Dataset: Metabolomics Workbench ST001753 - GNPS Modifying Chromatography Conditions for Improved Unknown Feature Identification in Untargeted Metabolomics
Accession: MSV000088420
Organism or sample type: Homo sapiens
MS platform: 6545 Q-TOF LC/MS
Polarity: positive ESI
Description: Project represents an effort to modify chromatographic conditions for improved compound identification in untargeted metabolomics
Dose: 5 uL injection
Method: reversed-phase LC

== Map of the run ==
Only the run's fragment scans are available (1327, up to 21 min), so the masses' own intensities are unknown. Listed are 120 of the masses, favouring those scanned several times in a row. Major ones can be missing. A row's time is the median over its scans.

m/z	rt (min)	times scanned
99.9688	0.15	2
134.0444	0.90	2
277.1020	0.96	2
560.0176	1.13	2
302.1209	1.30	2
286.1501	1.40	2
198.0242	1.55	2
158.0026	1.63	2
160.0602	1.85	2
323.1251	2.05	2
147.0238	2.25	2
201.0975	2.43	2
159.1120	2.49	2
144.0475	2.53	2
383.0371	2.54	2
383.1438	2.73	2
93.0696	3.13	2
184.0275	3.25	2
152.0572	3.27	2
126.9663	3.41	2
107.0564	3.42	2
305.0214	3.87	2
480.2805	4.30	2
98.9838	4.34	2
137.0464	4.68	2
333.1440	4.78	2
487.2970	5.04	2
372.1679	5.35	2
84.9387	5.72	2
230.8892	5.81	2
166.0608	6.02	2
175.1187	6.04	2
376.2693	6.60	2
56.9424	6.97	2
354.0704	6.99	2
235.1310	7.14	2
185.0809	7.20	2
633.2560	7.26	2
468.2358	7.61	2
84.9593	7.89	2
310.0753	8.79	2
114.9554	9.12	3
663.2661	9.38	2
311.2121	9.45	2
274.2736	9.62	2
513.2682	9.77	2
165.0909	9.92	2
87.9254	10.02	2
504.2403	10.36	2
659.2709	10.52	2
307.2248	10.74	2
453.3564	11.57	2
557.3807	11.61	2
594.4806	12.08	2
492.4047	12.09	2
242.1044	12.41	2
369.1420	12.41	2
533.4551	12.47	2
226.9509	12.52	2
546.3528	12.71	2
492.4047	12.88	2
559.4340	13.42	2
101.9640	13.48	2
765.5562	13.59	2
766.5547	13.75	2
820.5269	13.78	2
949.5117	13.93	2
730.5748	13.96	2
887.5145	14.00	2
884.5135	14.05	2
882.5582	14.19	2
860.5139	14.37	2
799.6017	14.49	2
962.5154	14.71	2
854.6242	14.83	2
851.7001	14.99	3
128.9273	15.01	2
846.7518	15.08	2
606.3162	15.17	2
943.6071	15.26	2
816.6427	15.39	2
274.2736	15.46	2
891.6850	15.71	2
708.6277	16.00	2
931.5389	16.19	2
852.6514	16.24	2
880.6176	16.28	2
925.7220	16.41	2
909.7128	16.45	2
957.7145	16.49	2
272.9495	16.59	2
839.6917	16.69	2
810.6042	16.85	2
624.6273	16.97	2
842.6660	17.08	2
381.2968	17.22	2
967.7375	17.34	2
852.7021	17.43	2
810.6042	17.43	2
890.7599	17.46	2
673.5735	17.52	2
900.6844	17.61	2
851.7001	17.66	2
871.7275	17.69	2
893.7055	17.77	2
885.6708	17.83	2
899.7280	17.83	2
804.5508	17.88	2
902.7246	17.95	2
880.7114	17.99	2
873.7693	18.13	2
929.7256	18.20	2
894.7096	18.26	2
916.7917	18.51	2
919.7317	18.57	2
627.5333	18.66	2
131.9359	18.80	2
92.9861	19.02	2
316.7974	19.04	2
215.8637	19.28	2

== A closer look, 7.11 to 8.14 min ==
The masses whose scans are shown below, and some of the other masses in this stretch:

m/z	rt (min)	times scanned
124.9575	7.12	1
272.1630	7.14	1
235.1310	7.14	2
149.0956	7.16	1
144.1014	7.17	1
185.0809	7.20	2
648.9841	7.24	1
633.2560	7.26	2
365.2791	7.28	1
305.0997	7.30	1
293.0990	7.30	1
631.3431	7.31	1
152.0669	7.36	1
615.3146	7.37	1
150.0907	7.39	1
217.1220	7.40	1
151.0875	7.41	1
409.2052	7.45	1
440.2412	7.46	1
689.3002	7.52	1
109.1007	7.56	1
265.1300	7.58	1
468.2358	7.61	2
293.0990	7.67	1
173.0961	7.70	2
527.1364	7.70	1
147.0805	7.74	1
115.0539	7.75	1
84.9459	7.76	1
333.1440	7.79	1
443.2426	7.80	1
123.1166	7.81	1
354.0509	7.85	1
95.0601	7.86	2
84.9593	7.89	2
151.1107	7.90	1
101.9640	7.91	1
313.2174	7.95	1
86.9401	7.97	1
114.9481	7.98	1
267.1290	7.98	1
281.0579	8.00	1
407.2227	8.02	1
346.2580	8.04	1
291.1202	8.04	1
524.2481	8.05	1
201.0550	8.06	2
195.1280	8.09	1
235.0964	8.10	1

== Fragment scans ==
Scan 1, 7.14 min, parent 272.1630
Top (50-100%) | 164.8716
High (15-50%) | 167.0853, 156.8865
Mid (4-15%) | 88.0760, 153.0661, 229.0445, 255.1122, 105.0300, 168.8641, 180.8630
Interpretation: Fragments with one fitting formula: 88.0760 C4H10NO+.

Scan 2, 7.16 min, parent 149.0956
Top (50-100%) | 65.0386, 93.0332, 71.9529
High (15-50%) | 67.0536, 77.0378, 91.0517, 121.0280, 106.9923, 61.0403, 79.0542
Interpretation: Ion formula C10H13O+; adduct and structure open. (p = 0.97).
Peaks: 93.0332 C6H5O+ (C4H8 lost); 79.0542 C6H7+ (C4H6O lost); 77.0378 C6H5+ (C4H8O lost); 67.0536 C5H7+ (C5H6O lost); 65.0386 C5H5+ (C5H8O lost)

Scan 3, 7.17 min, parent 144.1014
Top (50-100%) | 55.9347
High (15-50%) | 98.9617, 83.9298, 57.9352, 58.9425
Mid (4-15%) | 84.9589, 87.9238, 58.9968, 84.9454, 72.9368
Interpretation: Best ion formula, uncertain: C7H14NO2+. This spectrum alone may not be enough to confirm it. Some main peaks are unassigned, so the spectrum may be mixed.

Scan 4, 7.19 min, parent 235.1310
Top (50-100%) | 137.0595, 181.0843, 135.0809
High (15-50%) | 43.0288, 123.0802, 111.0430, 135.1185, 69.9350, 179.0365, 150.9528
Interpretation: Not annotated.

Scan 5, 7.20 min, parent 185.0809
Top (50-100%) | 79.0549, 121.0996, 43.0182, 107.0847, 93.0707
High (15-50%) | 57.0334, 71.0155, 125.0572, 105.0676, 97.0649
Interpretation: C9H13O4+; most likely C9H12O4 as [M+H]+. No structure assigned. (p = 0.82).
Peaks: 107.0847 C8H11+ (CH2O4 lost); 97.0649 C6H9O+ (C3H4O3 lost); 93.0707 C7H9+ (C2H4O4 lost); 79.0549 C6H7+ (C3H6O4 lost); 57.0334 C3H5O+ (C6H8O3 lost); 43.0182 C2H3O+ (C7H10O3 lost)

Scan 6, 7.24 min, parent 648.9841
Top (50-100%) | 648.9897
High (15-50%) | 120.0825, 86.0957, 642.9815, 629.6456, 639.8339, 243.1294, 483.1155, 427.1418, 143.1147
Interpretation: Fragments with one fitting formula: 86.0957 C5H12N+.

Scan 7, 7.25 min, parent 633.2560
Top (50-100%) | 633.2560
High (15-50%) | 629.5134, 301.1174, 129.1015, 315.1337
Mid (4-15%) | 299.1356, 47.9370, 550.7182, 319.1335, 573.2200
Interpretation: Best ion formula, uncertain: C33H37N4O9+. This spectrum alone may not be enough to confirm it.

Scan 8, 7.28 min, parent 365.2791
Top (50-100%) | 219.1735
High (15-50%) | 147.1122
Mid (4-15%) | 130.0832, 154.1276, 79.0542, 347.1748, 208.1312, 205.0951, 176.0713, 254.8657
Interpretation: Ranked ion formulas (unconfirmed): C21H37N2O3+ 0.24. Fragments with one fitting formula: 147.1122 C6H15N2O2+, 79.0542 C6H7+.

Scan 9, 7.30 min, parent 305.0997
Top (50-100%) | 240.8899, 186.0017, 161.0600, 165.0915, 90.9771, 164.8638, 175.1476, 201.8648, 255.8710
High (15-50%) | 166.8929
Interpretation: No confident match or formula.

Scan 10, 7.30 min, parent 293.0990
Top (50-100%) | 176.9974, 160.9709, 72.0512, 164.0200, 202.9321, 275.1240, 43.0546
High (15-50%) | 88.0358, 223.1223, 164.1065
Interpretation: Fragments with one fitting formula: 43.0546 C3H7+.

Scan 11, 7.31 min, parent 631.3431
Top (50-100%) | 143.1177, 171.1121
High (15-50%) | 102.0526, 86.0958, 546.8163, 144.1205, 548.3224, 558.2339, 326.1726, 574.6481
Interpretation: Fragments with one fitting formula: 86.0958 C5H12N+.

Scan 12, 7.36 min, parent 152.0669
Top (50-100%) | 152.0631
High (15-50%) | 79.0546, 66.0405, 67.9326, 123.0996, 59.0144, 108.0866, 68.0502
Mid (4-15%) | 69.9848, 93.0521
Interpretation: Fragments with one fitting formula: 79.0546 C6H7+.

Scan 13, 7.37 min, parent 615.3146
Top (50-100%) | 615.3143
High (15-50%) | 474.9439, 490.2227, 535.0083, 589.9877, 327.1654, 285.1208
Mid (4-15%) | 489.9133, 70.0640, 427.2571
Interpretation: Fragments with one fitting formula: 70.0640 C4H8N+.

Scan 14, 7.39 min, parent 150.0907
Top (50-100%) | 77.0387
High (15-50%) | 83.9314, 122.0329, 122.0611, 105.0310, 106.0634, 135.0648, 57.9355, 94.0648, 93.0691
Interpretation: C9H12NO+; most likely C9H11NO as [M+H]+. No structure assigned.

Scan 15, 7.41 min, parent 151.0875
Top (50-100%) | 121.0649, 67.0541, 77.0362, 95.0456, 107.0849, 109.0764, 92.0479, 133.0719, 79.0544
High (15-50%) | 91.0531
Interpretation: C8H11N2O+; most likely C8H10N2O as [M+H]+. No structure assigned.

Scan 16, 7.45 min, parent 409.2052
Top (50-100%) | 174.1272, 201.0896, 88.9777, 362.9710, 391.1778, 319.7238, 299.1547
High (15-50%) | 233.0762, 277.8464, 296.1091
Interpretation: Fragments with one fitting formula: 174.1272 C12H16N+.

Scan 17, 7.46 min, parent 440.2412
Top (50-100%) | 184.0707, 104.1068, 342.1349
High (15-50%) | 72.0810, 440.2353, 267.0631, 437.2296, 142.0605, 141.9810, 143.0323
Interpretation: Fragments with one fitting formula: 104.1068 C5H14NO+, 72.0810 C4H10N+.

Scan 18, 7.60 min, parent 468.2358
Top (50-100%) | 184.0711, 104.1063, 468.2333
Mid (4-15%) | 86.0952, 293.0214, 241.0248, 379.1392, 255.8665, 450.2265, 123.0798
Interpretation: Best ion formula, uncertain: C20H39NO9P+.

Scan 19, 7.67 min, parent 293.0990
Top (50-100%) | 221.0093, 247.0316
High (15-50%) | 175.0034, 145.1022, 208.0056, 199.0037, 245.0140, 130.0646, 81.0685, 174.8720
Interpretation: Fragments with one fitting formula: 130.0646 C9H8N+.

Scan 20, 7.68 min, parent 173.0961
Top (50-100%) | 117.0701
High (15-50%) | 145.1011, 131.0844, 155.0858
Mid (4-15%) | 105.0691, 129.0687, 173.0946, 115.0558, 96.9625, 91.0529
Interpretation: C12H13O+; most likely C12H12O as [M+H]+. No structure assigned. (p = 0.84).
Peaks: 173.0946 precursor; 155.0858 C12H11+ (H2O lost); 145.1011 C11H13+ (CO lost); 131.0844 C10H11+ (C2H2O lost); 129.0687 C10H9+ (C2H4O lost); 117.0701 C9H9+ (C3H4O lost); 105.0691 C8H9+ (C4H4O lost); 91.0529 C7H7+ (C5H6O lost)

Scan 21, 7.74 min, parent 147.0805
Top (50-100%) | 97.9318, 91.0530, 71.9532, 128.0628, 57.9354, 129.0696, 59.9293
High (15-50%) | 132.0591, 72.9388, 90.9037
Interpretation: Ion formula C10H11O+; adduct and structure open. Some main peaks are unassigned, so the spectrum may be mixed.

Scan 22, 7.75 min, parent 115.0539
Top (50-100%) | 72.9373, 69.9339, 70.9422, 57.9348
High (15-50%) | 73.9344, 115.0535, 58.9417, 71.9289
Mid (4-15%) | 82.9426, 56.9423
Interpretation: No confident match or formula.

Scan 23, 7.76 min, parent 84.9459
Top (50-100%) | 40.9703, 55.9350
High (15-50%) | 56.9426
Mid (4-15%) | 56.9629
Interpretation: Reads as inorganic or metal-containing ion. (p = 0.80)

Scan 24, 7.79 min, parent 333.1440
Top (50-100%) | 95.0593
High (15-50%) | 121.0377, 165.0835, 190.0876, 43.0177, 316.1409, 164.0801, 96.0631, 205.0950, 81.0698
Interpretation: Fragments with one fitting formula: 81.0698 C6H9+, 43.0177 C2H3O+.

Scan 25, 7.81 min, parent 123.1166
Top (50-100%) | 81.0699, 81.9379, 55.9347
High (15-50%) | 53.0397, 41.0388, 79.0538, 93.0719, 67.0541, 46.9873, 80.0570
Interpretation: Ion formula C9H15+; adduct and structure open.

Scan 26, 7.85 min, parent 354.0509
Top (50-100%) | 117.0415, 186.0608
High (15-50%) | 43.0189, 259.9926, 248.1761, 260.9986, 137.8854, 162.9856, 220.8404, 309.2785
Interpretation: [M+Na]+ of C15H13N3O4S; best candidate, uncertain: Piroxicam, CN1C(C(=O)Nc2ccccn2)=C(O)c2ccccc2S1(=O)=O.

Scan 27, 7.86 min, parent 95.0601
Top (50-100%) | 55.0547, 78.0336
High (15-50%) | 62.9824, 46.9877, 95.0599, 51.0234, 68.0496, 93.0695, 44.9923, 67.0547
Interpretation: Best ion formula, uncertain: C5H7N2+. This spectrum alone may not be enough to confirm it. (p = 0.81).
Peaks: 95.0599 precursor; 78.0336 C5H4N+ (NH3 lost); 68.0496 C4H6N+ (HCN lost); 55.0547 C4H7+ (CN2 lost); 51.0234 C4H3+ (CH4N2 lost)
Chance of each structure for C5H6N2 [M+H]+: 0.13 2-methylpyrazine, Cc1cnccn1; 0.03 3-Pyridinamine, Nc1cccnc1; 0.84 none of these

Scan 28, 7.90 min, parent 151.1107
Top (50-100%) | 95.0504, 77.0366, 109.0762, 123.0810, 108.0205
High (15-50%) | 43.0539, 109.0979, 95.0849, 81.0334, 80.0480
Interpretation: Best ion formula, uncertain: C10H15O+.

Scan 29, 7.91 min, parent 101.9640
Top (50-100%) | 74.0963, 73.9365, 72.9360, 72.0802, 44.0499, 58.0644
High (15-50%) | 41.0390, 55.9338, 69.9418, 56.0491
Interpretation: No annotation.

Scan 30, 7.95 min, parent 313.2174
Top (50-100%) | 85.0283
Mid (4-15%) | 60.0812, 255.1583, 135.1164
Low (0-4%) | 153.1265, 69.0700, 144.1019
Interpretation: Best ion formula, uncertain: C21H29O2+. (p = 0.87).
Peaks: 135.1164 C10H15+ (C11H14O2 lost); 85.0283 C4H5O2+
Chance of each structure: 0.13 dydrogesterone, CC(=O)C1CCC2C3C=CC4=CC(=O)CCC4(C)C3CCC12C as [M+H]+; 0.04 Guggulsterone e, CC=C1C(=O)CC2C3CCC4=CC(=O)CCC4(C)C3CCC12C as [M+H]+; 0.03 hydroxyprogesterone, CC(=O)C1(O)CCC2C3CCC4=CC(=O)CCC4(C)C3CCC21C as [M+H-H2O]+; 0.80 none of these

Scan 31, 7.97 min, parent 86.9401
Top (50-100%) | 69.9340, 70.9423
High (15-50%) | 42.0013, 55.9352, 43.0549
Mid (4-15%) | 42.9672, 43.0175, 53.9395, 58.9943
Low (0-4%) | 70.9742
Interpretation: No annotation.

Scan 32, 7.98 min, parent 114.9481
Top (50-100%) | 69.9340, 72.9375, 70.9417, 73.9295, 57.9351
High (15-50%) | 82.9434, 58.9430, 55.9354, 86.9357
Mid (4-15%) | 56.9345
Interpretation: Reads as inorganic or metal-containing ion. (p = 0.80)

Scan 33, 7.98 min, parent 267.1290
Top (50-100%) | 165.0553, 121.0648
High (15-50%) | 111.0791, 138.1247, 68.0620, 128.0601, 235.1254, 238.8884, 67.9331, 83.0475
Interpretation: No confident match or formula.

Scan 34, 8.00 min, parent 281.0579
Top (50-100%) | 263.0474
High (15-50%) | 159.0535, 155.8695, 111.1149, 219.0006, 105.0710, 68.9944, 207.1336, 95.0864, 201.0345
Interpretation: Ranked ion formulas (unconfirmed): C12H13N2O4S+ 0.11. Losses from the precursor: H2O to 263.0474. Fragments with one fitting formula: 95.0864 C7H11+.

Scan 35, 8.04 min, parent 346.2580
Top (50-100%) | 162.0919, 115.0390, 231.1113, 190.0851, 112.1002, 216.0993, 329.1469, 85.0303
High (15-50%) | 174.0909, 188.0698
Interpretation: Ranked ion formulas (unconfirmed): C18H36NO5+ 0.24. Fragments with one fitting formula: 115.0390 C5H7O3+.

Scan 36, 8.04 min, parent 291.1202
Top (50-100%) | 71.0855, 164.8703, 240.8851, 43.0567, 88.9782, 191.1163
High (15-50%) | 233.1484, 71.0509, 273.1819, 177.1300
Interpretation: Best ion formula, uncertain: C12H23N2O2S2+. This spectrum alone may not be enough to confirm it. Some main peaks are unassigned, so the spectrum may be mixed.

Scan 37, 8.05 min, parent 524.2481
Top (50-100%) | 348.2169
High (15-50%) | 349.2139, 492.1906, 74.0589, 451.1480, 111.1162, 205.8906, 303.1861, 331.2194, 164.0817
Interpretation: Losses from the precursor: C6H8O6 to 348.2169. Fragments with one fitting formula: 111.1162 C8H15+, 74.0589 C3H8NO+.

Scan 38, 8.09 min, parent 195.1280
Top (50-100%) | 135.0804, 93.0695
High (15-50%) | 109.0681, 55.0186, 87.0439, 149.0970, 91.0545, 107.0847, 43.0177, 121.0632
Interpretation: Fragments with one fitting formula: 149.0970 C10H13O+.

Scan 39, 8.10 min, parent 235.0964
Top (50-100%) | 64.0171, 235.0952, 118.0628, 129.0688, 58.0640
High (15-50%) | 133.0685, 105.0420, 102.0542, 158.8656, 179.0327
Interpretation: Ion formula C13H15O4+; adduct and structure open. Some main peaks are unassigned, so the spectrum may be mixed.

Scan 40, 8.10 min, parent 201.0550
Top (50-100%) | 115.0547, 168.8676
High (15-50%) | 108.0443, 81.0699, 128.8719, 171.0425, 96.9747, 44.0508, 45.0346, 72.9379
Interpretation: Best ion formula, uncertain: C12H9O3+. Some main peaks are unassigned, so the spectrum may be mixed.

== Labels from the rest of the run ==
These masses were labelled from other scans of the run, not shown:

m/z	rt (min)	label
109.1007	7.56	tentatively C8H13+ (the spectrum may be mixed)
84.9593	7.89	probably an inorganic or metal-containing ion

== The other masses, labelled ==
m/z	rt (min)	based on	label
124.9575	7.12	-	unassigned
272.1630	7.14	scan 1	unassigned
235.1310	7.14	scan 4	unassigned
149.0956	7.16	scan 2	C10H13O+
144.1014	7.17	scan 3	tentatively C7H14NO2+ (the spectrum may be mixed)
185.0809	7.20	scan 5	probably C9H12O4 [M+H]+
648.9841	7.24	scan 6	unassigned
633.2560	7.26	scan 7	tentatively C33H37N4O9+
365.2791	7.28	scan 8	unassigned
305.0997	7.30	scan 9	unassigned
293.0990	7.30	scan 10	unassigned
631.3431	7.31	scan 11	unassigned
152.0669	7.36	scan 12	unassigned
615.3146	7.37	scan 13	unassigned
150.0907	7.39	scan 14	probably C9H11NO [M+H]+
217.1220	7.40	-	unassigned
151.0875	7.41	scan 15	probably C8H10N2O [M+H]+
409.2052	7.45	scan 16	unassigned
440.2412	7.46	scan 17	unassigned
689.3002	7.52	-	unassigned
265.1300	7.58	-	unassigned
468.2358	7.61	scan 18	tentatively C20H39NO9P+
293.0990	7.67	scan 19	unassigned
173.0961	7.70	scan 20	probably C12H12O [M+H]+
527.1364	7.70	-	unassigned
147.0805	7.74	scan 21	probably C10H11O+ (the spectrum may be mixed)
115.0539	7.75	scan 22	unassigned
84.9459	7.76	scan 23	probably an inorganic or metal-containing ion
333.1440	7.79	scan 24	unassigned
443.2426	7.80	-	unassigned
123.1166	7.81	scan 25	probably C9H15+
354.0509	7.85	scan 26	tentatively Piroxicam, C15H13N3O4S [M+Na]+
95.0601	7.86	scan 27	tentatively C5H7N2+
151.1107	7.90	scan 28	tentatively C10H15O+
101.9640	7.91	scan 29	unassigned
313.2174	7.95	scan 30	tentatively C21H29O2+
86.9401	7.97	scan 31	unassigned
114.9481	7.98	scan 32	probably an inorganic or metal-containing ion
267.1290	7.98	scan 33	unassigned
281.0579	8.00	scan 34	unassigned
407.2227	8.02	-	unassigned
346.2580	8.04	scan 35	unassigned
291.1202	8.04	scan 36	tentatively C12H23N2O2S2+ (the spectrum may be mixed)
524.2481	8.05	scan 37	unassigned
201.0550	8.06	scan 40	tentatively C12H9O3+ (the spectrum may be mixed)
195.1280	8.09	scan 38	unassigned
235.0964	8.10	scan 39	probably C13H15O4+ (the spectrum may be mixed)